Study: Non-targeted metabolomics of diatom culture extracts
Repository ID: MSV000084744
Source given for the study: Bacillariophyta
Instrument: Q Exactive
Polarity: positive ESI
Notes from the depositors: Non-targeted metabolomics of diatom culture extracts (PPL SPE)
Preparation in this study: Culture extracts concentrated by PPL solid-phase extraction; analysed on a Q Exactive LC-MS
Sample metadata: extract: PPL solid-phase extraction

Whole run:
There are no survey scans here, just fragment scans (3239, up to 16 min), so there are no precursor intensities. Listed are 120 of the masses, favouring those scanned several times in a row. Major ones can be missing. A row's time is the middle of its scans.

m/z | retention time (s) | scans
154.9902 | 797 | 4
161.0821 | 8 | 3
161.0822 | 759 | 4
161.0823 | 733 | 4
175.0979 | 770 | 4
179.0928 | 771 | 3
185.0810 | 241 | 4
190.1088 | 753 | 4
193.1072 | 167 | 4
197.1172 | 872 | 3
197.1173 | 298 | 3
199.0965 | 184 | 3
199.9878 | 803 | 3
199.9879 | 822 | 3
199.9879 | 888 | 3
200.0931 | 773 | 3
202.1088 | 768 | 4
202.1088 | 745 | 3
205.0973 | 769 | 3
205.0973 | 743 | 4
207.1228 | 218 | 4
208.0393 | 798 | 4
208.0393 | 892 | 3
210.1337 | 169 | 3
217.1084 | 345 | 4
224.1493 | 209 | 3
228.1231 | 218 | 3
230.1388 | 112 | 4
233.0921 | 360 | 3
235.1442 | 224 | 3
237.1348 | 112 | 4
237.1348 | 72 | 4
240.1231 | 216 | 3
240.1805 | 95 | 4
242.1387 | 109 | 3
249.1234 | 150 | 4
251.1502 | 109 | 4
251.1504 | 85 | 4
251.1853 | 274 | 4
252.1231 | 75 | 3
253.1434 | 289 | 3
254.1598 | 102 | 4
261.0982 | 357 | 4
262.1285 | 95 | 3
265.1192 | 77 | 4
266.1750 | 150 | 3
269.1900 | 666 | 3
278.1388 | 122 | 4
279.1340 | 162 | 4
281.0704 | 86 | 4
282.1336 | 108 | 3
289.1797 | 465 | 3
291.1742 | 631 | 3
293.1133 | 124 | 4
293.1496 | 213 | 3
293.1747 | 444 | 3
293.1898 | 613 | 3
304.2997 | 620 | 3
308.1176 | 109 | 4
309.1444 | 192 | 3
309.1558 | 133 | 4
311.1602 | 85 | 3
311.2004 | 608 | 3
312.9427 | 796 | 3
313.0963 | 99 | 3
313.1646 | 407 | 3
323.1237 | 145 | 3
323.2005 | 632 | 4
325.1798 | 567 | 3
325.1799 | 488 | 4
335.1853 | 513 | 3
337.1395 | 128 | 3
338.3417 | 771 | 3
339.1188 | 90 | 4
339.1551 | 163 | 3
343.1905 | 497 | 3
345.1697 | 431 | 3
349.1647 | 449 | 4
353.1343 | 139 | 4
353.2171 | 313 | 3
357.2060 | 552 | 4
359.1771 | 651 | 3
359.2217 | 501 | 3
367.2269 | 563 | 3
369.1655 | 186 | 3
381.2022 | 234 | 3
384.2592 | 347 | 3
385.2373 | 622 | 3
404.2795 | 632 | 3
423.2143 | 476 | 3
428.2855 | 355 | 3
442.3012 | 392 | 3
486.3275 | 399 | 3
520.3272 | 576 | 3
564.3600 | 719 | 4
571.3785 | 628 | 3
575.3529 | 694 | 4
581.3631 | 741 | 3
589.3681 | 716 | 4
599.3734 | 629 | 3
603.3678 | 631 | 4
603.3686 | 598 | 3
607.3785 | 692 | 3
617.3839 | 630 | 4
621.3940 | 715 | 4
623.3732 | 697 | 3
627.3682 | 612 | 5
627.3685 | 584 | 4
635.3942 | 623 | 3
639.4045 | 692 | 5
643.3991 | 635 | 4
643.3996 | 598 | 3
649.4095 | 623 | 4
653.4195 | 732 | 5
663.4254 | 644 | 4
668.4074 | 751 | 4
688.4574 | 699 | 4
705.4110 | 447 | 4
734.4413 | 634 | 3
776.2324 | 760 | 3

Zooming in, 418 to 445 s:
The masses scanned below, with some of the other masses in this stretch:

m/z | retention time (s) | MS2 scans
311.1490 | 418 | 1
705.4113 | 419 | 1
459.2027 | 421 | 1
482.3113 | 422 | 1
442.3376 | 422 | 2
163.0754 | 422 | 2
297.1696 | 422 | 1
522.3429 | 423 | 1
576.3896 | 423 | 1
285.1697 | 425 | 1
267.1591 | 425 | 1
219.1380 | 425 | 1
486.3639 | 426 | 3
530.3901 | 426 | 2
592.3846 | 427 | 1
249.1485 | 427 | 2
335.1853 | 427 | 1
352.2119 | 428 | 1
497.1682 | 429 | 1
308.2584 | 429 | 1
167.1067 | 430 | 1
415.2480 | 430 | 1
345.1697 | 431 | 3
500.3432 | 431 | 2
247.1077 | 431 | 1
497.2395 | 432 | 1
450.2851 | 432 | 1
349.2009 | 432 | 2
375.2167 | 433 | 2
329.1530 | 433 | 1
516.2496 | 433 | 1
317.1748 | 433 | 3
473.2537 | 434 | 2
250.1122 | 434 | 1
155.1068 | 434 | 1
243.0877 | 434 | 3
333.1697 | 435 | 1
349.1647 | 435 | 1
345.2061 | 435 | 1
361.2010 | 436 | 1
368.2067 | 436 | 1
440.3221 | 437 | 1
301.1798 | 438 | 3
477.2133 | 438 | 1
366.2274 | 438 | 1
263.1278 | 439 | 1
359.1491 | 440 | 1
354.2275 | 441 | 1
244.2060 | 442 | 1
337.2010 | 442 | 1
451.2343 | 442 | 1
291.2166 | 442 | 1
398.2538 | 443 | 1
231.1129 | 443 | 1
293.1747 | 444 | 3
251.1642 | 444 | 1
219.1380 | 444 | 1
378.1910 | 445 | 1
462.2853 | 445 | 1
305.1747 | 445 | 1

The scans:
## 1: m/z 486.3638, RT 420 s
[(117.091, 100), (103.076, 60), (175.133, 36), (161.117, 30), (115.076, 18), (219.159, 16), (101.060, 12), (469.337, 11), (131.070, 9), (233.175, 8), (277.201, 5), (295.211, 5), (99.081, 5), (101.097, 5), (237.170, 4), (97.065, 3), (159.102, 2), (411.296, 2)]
Likely formula C23H48O9 ([M+NH4]+, ion C23H52NO9+). (p = 0.99).
Peaks: 99.081: C6H11O+; 101.060: C5H9O2+; 101.097: C6H13O+; 103.076: C5H11O2+; 115.076: C6H11O2+; 117.091: C6H13O2+; 131.070: C6H11O3+; 161.117: C8H17O3+; 175.133: C9H19O3+; 219.159: C11H23O4+; 233.175: C12H25O4+; 295.211: C14H31O6+; 469.337: C23H49O9+ (loss of NH3)

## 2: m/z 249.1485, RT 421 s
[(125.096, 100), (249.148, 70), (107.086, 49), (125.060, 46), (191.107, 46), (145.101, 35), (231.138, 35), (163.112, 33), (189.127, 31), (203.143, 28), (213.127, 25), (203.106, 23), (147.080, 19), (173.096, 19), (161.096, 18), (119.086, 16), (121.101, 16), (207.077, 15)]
The ion is C15H21O3+. (p = 1.00).
Peaks: 107.086: C8H11+; 119.086: C9H11+; 125.060: C7H9O2+; 125.096: C8H13O+; 147.080: C10H11O+; 161.096: C11H13O+ (loss of C4H8O2); 163.112: C11H15O+ (loss of C4H6O2); 173.096: C12H13O+ (loss of C3H8O2); 189.127: C13H17O+ (loss of C2H4O2); 191.107: C12H15O2+ (loss of C3H6O); 203.106: C13H15O2+ (loss of C2H6O); 203.143: C14H19O+ (loss of CH2O2); 213.127: C15H17O+ (loss of 2 H2O); 231.138: C15H19O2+ (loss of H2O); 249.148: C15H21O3+ precursor

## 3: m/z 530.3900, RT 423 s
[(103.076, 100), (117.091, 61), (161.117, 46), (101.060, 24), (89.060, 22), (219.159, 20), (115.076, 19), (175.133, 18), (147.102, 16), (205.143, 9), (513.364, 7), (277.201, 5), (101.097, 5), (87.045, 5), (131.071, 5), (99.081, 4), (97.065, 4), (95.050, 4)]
Likely formula C25H52O10 ([M+NH4]+, ion C25H56NO10+). (p = 0.96). Class: Organooxygen compounds.
Peaks: 87.045: C4H7O2+; 89.060: C4H9O2+; 95.050: C6H7O+; 97.065: C6H9O+; 99.081: C6H11O+; 101.060: C5H9O2+; 101.097: C6H13O+; 103.076: C5H11O2+; 115.076: C6H11O2+; 117.091: C6H13O2+; 131.071: C6H11O3+; 147.102: C7H15O3+; 161.117: C8H17O3+; 175.133: C9H19O3+; 205.143: C10H21O4+; 219.159: C11H23O4+; 277.201: C14H29O5+; 513.364: C25H53O10+ (loss of NH3)

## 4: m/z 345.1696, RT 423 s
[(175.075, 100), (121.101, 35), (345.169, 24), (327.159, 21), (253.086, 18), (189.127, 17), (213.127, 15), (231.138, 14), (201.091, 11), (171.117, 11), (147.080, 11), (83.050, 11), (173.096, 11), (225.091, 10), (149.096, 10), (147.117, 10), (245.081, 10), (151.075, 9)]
The ion is C20H25O5+. (p = 1.00).
Peaks: 83.050: C5H7O+; 147.080: C10H11O+; 147.117: C11H15+; 151.075: C9H11O2+; 171.117: C13H15+; 173.096: C12H13O+; 175.075: C11H11O2+; 189.127: C13H17O+; 201.091: C13H13O2+; 213.127: C15H17O+; 225.091: C15H13O2+; 231.138: C15H19O2+; 245.081: C14H13O4+; 327.159: C20H23O4+ (loss of H2O); 345.169: C20H25O5+ precursor

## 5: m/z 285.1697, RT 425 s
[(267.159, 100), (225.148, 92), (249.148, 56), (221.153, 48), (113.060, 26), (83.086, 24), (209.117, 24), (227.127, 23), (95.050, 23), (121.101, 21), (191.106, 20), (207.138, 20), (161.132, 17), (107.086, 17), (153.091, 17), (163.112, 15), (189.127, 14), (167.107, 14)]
Likely formula C15H24O5 ([M+H]+, ion C15H25O5+). (p = 0.95).
Peaks: 83.086: C6H11+; 95.050: C6H7O+; 107.086: C8H11+; 113.060: C6H9O2+; 153.091: C9H13O2+; 161.132: C12H17+; 163.112: C11H15O+; 167.107: C10H15O2+; 189.127: C13H17O+; 191.106: C12H15O2+; 207.138: C13H19O2+ (loss of C2H6O3); 209.117: C12H17O3+ (loss of C3H8O2); 221.153: C14H21O2+ (loss of CH2O2 + H2O); 225.148: C13H21O3+ (loss of C2H4O2); 227.127: C12H19O4+ (loss of C3H6O); 249.148: C15H21O3+ (loss of 2 H2O); 267.159: C15H23O4+ (loss of H2O)

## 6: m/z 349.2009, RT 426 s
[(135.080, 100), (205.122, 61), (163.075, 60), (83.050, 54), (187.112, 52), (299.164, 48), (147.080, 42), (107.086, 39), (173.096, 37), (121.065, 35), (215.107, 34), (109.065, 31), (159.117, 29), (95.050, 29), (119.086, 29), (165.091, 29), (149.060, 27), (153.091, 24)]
Likely formula C20H28O5 ([M+H]+, ion C20H29O5+). (p = 0.86).
Peaks: 83.050: C5H7O+; 95.050: C6H7O+; 107.086: C8H11+; 109.065: C7H9O+; 119.086: C9H11+; 121.065: C8H9O+; 147.080: C10H11O+; 149.060: C9H9O2+; 153.091: C9H13O2+; 159.117: C12H15+; 163.075: C10H11O2+; 165.091: C10H13O2+; 173.096: C12H13O+; 187.112: C13H15O+; 205.122: C13H17O2+; 215.107: C14H15O2+; 299.164: C19H23O3+

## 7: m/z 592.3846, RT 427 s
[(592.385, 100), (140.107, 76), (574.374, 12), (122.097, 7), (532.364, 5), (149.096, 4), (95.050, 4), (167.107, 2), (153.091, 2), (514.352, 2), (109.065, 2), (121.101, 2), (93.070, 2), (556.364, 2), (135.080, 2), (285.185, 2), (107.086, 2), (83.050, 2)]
The ion is C33H54NO8+. (p = 0.91).
Peaks: 95.050: C6H7O+; 122.097: C8H12N+; 140.107: C8H14NO+; 532.364: C31H50NO6+ (loss of C2H4O2); 574.374: C33H52NO7+ (loss of H2O); 592.385: C33H54NO8+ precursor

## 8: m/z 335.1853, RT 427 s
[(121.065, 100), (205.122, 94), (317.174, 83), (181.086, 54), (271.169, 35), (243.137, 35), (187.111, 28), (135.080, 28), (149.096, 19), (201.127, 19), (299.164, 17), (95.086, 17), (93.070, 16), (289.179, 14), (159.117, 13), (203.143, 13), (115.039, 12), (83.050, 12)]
The ion is C19H27O5+. (p = 0.99).
Peaks: 83.050: C5H7O+; 93.070: C7H9+; 95.086: C7H11+; 115.039: C5H7O3+; 121.065: C8H9O+; 159.117: C12H15+; 181.086: C10H13O3+; 187.111: C13H15O+; 201.127: C14H17O+; 203.143: C14H19O+; 205.122: C13H17O2+; 243.137: C16H19O2+ (loss of C3H8O3); 271.169: C18H23O2+ (loss of CH2O2 + H2O); 289.179: C18H25O3+ (loss of CH2O2); 299.164: C19H23O3+ (loss of 2 H2O); 317.174: C19H25O4+ (loss of H2O)

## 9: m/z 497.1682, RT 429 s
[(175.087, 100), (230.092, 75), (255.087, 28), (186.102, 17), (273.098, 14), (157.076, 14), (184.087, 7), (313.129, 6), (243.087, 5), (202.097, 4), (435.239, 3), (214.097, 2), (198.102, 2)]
By mass alone: 157.076 C10H9N2+. Tentative formulas, best first: C25H21N8O4+, score 0.10.

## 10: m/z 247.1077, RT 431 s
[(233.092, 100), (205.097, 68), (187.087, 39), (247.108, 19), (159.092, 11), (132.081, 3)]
[M+H]+ of C13H14N2O3; best candidate, uncertain: methyl 4,6,7-trimethyl-3-oxoquinoxaline-2-carboxylate, COC(=O)c1nc2cc(C)c(C)cc2n(C)c1=O. (p = 0.55).
Structure candidates for C13H14N2O3 [M+H]+, most likely first: methyl 4,6,7-trimethyl-3-oxoquinoxaline-2-carboxylate, COC(=O)c1nc2cc(C)c(C)cc2n(C)c1=O, p=0.55; not listed, p=0.45
Peaks: 159.092: C10H11N2+ (loss of C3H4O3); 187.087: C11H11N2O+ (loss of C2H4O2); 205.097: C11H13N2O2+ (loss of C2H2O); 233.092: C12H13N2O3+ (loss of CH2); 247.108: C13H15N2O3+ precursor

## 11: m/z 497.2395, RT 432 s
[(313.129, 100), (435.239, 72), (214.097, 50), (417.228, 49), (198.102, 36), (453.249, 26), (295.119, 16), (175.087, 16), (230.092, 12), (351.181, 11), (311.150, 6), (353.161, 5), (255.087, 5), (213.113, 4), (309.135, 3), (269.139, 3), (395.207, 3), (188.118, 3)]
Tentative composition C26H33N4O6+. This ion alone may not settle the call. (p = 0.76).
Peaks: 175.087: C10H11N2O+; 198.102: C12H12N3+; 214.097: C12H12N3O+; 230.092: C12H12N3O2+; 255.087: C13H11N4O2+; 295.119: C16H15N4O2+; 311.150: C17H19N4O2+; 313.129: C16H17N4O3+; 351.181: C20H23N4O2+; 353.161: C19H21N4O3+; 435.239: C25H31N4O3+ (loss of CH2O3); 453.249: C25H33N4O4+ (loss of CO2)

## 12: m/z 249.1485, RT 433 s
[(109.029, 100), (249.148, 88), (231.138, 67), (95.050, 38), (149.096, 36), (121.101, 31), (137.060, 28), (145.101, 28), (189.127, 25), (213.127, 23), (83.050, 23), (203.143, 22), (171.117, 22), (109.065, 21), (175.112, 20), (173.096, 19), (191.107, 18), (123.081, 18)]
The ion is C15H21O3+. (p = 1.00).
Peaks: 83.050: C5H7O+; 95.050: C6H7O+; 109.029: C6H5O2+; 109.065: C7H9O+; 137.060: C8H9O2+; 171.117: C13H15+ (loss of C2H6O3); 173.096: C12H13O+ (loss of C3H8O2); 175.112: C12H15O+ (loss of C3H6O2); 189.127: C13H17O+ (loss of C2H4O2); 191.107: C12H15O2+ (loss of C3H6O); 203.143: C14H19O+ (loss of CH2O2); 213.127: C15H17O+ (loss of 2 H2O); 231.138: C15H19O2+ (loss of H2O); 249.148: C15H21O3+ precursor

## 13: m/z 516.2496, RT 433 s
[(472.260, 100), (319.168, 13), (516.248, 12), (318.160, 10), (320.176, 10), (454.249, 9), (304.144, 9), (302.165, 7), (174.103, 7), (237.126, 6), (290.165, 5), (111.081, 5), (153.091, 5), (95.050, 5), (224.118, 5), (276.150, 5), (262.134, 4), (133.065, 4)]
Tentative composition C30H34N3O5+. (p = 0.62).
Peaks: 95.050: C6H7O+; 111.081: C7H11O+; 133.065: C9H9O+; 153.091: C9H13O2+; 174.103: C10H12N3+; 224.118: C14H14N3+; 262.134: C17H16N3+; 276.150: C18H18N3+; 290.165: C19H20N3+; 302.165: C20H20N3+; 304.144: C19H18N3O+; 318.160: C20H20N3O+; 319.168: C20H21N3O+•; 320.176: C20H22N3O+; 454.249: C29H32N3O2+ (loss of CH2O3); 472.260: C29H34N3O3+ (loss of CO2); 516.248: C30H34N3O5+ precursor

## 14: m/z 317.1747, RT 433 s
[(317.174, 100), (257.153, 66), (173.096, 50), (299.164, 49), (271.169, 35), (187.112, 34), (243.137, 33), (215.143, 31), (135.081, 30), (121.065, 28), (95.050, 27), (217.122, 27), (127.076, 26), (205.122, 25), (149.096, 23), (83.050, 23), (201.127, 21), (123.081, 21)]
The ion is C19H25O4+. (p = 1.00).
Peaks: 83.050: C5H7O+; 95.050: C6H7O+; 121.065: C8H9O+; 127.076: C7H11O2+; 173.096: C12H13O+; 187.112: C13H15O+; 201.127: C14H17O+; 205.122: C13H17O2+; 215.143: C15H19O+; 217.122: C14H17O2+; 243.137: C16H19O2+ (loss of C3H6O2); 257.153: C17H21O2+ (loss of C2H4O2); 271.169: C18H23O2+ (loss of CH2O2); 299.164: C19H23O3+ (loss of H2O); 317.174: C19H25O4+ precursor

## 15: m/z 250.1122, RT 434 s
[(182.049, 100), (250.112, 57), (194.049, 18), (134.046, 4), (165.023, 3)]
[M+H]+ of C11H15N5S; best candidate, uncertain: N-(3-methylbut-2-enyl)-2-methylsulfanyl-7H-purin-6-amine, CSc1nc(NCC=C(C)C)c2[nH]cnc2n1. (p = 0.61).
Structure candidates for C11H15N5S [M+H]+, most likely first: N-(3-methylbut-2-enyl)-2-methylsulfanyl-7H-purin-6-amine, CSc1nc(NCC=C(C)C)c2[nH]cnc2n1, p=0.61; not listed, p=0.39
Peaks: 134.046: C5H4N5+; 182.049: C6H8N5S+ (loss of C5H8); 194.049: C7H8N5S+ (loss of C4H8); 250.112: C11H16N5S+ precursor

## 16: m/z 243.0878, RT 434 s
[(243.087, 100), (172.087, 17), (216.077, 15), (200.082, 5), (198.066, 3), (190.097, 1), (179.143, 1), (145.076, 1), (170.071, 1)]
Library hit: lumichrome; C12H10N4O2; [M+H]+; c12cc(C)c(C)cc1nc1c(O)nc(O)nc1n2. Belongs to Pteridines and derivatives.
Peaks: 172.087: C10H10N3+ (loss of C2HNO2); 198.066: C11H8N3O+ (loss of CH3NO); 200.082: C11H10N3O+ (loss of HNCO); 216.077: C11H10N3O2+ (loss of HCN); 243.087: C12H11N4O2+ precursor

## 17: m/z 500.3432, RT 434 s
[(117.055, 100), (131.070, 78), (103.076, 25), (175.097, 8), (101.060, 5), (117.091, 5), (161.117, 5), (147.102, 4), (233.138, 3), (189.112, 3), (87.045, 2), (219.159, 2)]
Likely formula C23H46O10 ([M+NH4]+, ion C23H50NO10+). (p = 0.93).
Peaks: 101.060: C5H9O2+; 103.076: C5H11O2+; 117.055: C5H9O3+; 117.091: C6H13O2+; 131.070: C6H11O3+; 147.102: C7H15O3+; 161.117: C8H17O3+; 175.097: C8H15O4+

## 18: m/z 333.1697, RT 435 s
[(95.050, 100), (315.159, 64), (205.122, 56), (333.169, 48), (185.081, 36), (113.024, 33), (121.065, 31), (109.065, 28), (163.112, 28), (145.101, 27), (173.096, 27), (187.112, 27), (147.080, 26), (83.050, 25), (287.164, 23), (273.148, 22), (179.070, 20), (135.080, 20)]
The ion is C19H25O5+. (p = 1.00).
Peaks: 83.050: C5H7O+; 95.050: C6H7O+; 109.065: C7H9O+; 113.024: C5H5O3+; 121.065: C8H9O+; 147.080: C10H11O+; 163.112: C11H15O+; 173.096: C12H13O+; 179.070: C10H11O3+; 185.081: C9H13O4+; 187.112: C13H15O+; 205.122: C13H17O2+; 273.148: C17H21O3+ (loss of C2H4O2); 287.164: C18H23O3+ (loss of CH2O2); 315.159: C19H23O4+ (loss of H2O); 333.169: C19H25O5+ precursor

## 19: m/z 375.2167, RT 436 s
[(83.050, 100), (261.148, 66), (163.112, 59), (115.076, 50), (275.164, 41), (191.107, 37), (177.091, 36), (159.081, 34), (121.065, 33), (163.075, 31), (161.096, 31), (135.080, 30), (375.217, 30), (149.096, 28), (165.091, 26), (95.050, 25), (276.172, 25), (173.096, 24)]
The ion is C22H31O5+. (p = 1.00).
Peaks: 83.050: C5H7O+; 95.050: C6H7O+; 115.076: C6H11O2+; 121.065: C8H9O+; 159.081: C11H11O+; 161.096: C11H13O+; 163.075: C10H11O2+; 163.112: C11H15O+; 165.091: C10H13O2+; 173.096: C12H13O+; 177.091: C11H13O2+; 191.107: C12H15O2+; 261.148: C16H21O3+; 275.164: C17H23O3+; 276.172: C17H24O3+•; 375.217: C22H31O5+ precursor

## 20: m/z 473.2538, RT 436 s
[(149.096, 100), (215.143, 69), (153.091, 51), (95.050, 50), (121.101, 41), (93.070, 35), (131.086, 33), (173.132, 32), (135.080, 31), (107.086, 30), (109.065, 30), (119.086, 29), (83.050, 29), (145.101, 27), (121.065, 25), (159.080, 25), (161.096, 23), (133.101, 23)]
Likely formula C27H36O7 ([M+H]+, ion C27H37O7+). (p = 0.75).
Peaks: 83.050: C5H7O+; 93.070: C7H9+; 95.050: C6H7O+; 107.086: C8H11+; 109.065: C7H9O+; 119.086: C9H11+; 121.065: C8H9O+; 131.086: C10H11+; 153.091: C9H13O2+; 159.080: C11H11O+; 161.096: C11H13O+; 173.132: C13H17+; 215.143: C15H19O+

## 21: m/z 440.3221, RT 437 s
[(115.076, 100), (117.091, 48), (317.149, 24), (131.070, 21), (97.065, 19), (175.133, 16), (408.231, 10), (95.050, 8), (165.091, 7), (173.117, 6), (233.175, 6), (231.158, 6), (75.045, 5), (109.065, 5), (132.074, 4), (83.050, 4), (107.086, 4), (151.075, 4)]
Likely formula C21H42O8 ([M+NH4]+, ion C21H46NO8+). (p = 0.80).
Peaks: 75.045: C3H7O2+; 83.050: C5H7O+; 95.050: C6H7O+; 97.065: C6H9O+; 107.086: C8H11+; 109.065: C7H9O+; 115.076: C6H11O2+; 117.091: C6H13O2+; 131.070: C6H11O3+; 165.091: C10H13O2+; 173.117: C9H17O3+; 175.133: C9H19O3+; 231.158: C12H23O4+; 233.175: C12H25O4+

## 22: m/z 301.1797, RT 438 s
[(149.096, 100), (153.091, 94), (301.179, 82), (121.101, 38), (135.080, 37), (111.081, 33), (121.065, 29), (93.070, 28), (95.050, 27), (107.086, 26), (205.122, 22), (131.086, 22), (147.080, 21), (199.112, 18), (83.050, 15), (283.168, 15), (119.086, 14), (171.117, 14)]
The ion is C19H25O3+. (p = 1.00).
Peaks: 83.050: C5H7O+; 93.070: C7H9+; 95.050: C6H7O+; 107.086: C8H11+; 111.081: C7H11O+; 119.086: C9H11+; 121.065: C8H9O+; 131.086: C10H11+; 147.080: C10H11O+; 153.091: C9H13O2+; 171.117: C13H15+; 199.112: C14H15O+; 205.122: C13H17O2+ (loss of C6H8O); 283.168: C19H23O2+ (loss of H2O); 301.179: C19H25O3+ precursor

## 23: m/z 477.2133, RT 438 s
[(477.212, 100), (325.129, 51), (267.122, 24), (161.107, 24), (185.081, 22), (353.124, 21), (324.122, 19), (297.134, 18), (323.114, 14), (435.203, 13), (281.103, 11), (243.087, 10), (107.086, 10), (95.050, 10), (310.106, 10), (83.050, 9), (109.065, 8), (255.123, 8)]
Likely formula C26H28N4O5 ([M+H]+, ion C26H29N4O5+). (p = 0.81).
Peaks: 83.050: C5H7O+; 95.050: C6H7O+; 107.086: C8H11+; 109.065: C7H9O+; 161.107: C10H13N2+; 185.081: C9H13O4+; 243.087: C12H11N4O2+; 255.123: C13H19O5+; 267.122: C14H19O5+; 281.103: C15H13N4O2+; 297.134: C16H17N4O2+; 310.106: C16H14N4O3+•; 323.114: C17H15N4O3+; 324.122: C17H16N4O3+•; 325.129: C17H17N4O3+; 353.124: C18H17N4O4+; 435.203: C24H27N4O4+ (loss of C2H2O); 477.212: C26H29N4O5+ precursor

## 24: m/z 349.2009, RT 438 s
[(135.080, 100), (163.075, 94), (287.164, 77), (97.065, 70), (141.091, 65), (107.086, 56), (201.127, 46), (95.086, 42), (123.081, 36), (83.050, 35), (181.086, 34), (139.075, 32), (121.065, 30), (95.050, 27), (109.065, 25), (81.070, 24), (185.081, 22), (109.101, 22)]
The ion is C20H29O5+. (p = 1.00).
Peaks: 81.070: C6H9+; 83.050: C5H7O+; 95.050: C6H7O+; 95.086: C7H11+; 97.065: C6H9O+; 107.086: C8H11+; 109.065: C7H9O+; 109.101: C8H13+; 121.065: C8H9O+; 139.075: C8H11O2+; 141.091: C8H13O2+; 163.075: C10H11O2+; 181.086: C10H13O3+; 185.081: C9H13O4+; 201.127: C14H17O+; 287.164: C18H23O3+ (loss of C2H6O2)

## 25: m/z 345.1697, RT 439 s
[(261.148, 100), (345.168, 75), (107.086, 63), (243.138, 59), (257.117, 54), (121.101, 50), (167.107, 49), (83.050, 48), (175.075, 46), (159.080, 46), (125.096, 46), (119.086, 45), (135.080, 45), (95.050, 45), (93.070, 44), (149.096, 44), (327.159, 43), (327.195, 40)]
The ion is C20H25O5+. (p = 1.00).
Peaks: 83.050: C5H7O+; 93.070: C7H9+; 95.050: C6H7O+; 107.086: C8H11+; 119.086: C9H11+; 125.096: C8H13O+; 159.080: C11H11O+; 167.107: C10H15O2+; 175.075: C11H11O2+; 243.138: C16H19O2+; 257.117: C16H17O3+ (loss of C4H8O2); 261.148: C16H21O3+ (loss of C4H4O2); 327.159: C20H23O4+ (loss of H2O); 345.168: C20H25O5+ precursor

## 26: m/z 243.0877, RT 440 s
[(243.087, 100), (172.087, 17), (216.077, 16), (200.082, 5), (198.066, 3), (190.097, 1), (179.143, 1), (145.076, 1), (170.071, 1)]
lumichrome, C12H10N4O2, [M+H]+, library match (level 2). SMILES Cc1cc2nc3nc(O)nc(O)c3nc2cc1C. (Pteridines and derivatives).
Peaks: 172.087: C10H10N3+ (loss of C2HNO2); 198.066: C11H8N3O+ (loss of CH3NO); 200.082: C11H10N3O+ (loss of HNCO); 216.077: C11H10N3O2+ (loss of HCN); 243.087: C12H11N4O2+ precursor

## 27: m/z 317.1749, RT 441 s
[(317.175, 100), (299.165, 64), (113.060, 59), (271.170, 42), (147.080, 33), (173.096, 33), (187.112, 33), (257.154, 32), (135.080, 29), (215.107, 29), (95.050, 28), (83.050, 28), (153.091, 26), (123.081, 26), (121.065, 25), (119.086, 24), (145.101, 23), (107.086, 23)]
The ion is C19H25O4+. (p = 0.99).
Peaks: 83.050: C5H7O+; 95.050: C6H7O+; 107.086: C8H11+; 113.060: C6H9O2+; 119.086: C9H11+; 121.065: C8H9O+; 147.080: C10H11O+; 153.091: C9H13O2+; 173.096: C12H13O+; 187.112: C13H15O+; 215.107: C14H15O2+; 257.154: C17H21O2+ (loss of C2H4O2); 271.170: C18H23O2+ (loss of CH2O2); 299.165: C19H23O3+ (loss of H2O); 317.175: C19H25O4+ precursor

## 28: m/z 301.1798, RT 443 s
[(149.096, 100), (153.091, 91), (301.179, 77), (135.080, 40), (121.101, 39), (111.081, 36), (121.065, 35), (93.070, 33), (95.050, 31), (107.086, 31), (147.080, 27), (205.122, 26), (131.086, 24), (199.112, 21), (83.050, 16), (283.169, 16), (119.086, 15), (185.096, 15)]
The ion is C19H25O3+. (p = 1.00).
Peaks: 83.050: C5H7O+; 93.070: C7H9+; 95.050: C6H7O+; 107.086: C8H11+; 111.081: C7H11O+; 119.086: C9H11+; 121.065: C8H9O+; 131.086: C10H11+; 147.080: C10H11O+; 153.091: C9H13O2+; 185.096: C13H13O+; 199.112: C14H15O+; 205.122: C13H17O2+ (loss of C6H8O); 283.169: C19H23O2+ (loss of H2O); 301.179: C19H25O3+ precursor

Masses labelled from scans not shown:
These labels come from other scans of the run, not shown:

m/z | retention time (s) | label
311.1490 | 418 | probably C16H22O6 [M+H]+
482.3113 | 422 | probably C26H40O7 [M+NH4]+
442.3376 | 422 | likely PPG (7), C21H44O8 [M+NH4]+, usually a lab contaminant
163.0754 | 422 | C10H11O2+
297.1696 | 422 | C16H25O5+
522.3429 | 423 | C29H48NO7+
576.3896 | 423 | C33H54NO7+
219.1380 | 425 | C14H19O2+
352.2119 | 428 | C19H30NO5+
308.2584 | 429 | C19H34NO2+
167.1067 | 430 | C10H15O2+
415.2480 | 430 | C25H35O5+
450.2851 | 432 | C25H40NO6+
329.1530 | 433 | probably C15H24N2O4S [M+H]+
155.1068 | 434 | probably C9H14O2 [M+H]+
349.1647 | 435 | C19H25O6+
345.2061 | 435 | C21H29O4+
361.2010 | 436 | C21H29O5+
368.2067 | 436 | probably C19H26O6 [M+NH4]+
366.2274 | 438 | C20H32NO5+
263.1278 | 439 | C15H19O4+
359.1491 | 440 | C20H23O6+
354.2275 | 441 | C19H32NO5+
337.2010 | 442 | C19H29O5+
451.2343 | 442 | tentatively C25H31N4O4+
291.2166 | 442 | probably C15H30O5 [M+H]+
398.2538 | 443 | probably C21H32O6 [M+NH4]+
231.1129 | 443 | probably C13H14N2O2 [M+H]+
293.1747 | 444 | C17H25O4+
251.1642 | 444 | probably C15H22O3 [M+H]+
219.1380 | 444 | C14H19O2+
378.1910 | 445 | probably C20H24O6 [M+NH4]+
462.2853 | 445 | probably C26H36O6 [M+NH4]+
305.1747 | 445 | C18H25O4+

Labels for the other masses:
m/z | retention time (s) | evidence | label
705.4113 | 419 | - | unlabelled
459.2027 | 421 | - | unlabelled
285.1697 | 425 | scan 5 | probably C15H24O5 [M+H]+
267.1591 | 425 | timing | probably [M+H-H2O]+ of the molecule that gives 285.1697 (C15H24O5)
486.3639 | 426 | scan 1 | probably C23H48O9 [M+NH4]+
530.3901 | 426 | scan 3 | probably C25H52O10 [M+NH4]+
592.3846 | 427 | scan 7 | C33H54NO8+
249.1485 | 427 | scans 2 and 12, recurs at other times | C15H21O3+ (perhaps background, or a peak's tail)
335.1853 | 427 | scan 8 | C19H27O5+
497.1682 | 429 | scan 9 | unlabelled
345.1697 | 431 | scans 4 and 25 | C20H25O5+
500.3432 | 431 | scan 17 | probably C23H46O10 [M+NH4]+
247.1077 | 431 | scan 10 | tentatively methyl 4,6,7-trimethyl-3-oxoquinoxaline-2-carboxylate, C13H14N2O3 [M+H]+
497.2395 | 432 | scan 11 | tentatively C26H33N4O6+
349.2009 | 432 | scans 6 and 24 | probably C20H28O5 [M+H]+
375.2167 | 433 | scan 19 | C22H31O5+
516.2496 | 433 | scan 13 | tentatively C30H34N3O5+
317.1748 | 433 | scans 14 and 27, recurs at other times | C19H25O4+ (perhaps background, or a peak's tail)
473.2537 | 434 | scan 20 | probably C27H36O7 [M+H]+
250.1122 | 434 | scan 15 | tentatively N-(3-methylbut-2-enyl)-2-methylsulfanyl-7H-purin-6-amine, C11H15N5S [M+H]+
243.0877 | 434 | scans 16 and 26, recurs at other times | putatively lumichrome, C12H10N4O2 [M+H]+ (perhaps background, or a peak's tail)
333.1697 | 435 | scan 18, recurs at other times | C19H25O5+ (perhaps background, or a peak's tail)
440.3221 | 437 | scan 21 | probably C21H42O8 [M+NH4]+
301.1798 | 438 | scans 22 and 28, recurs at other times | C19H25O3+ (perhaps background, or a peak's tail)
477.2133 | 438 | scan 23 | probably C26H28N4O5 [M+H]+
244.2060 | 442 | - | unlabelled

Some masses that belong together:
- At 425 s, 2 masses probably come from one molecule, C15H24O5: 285.1697 [M+H]+ and 267.1591 [M+H-H2O]+.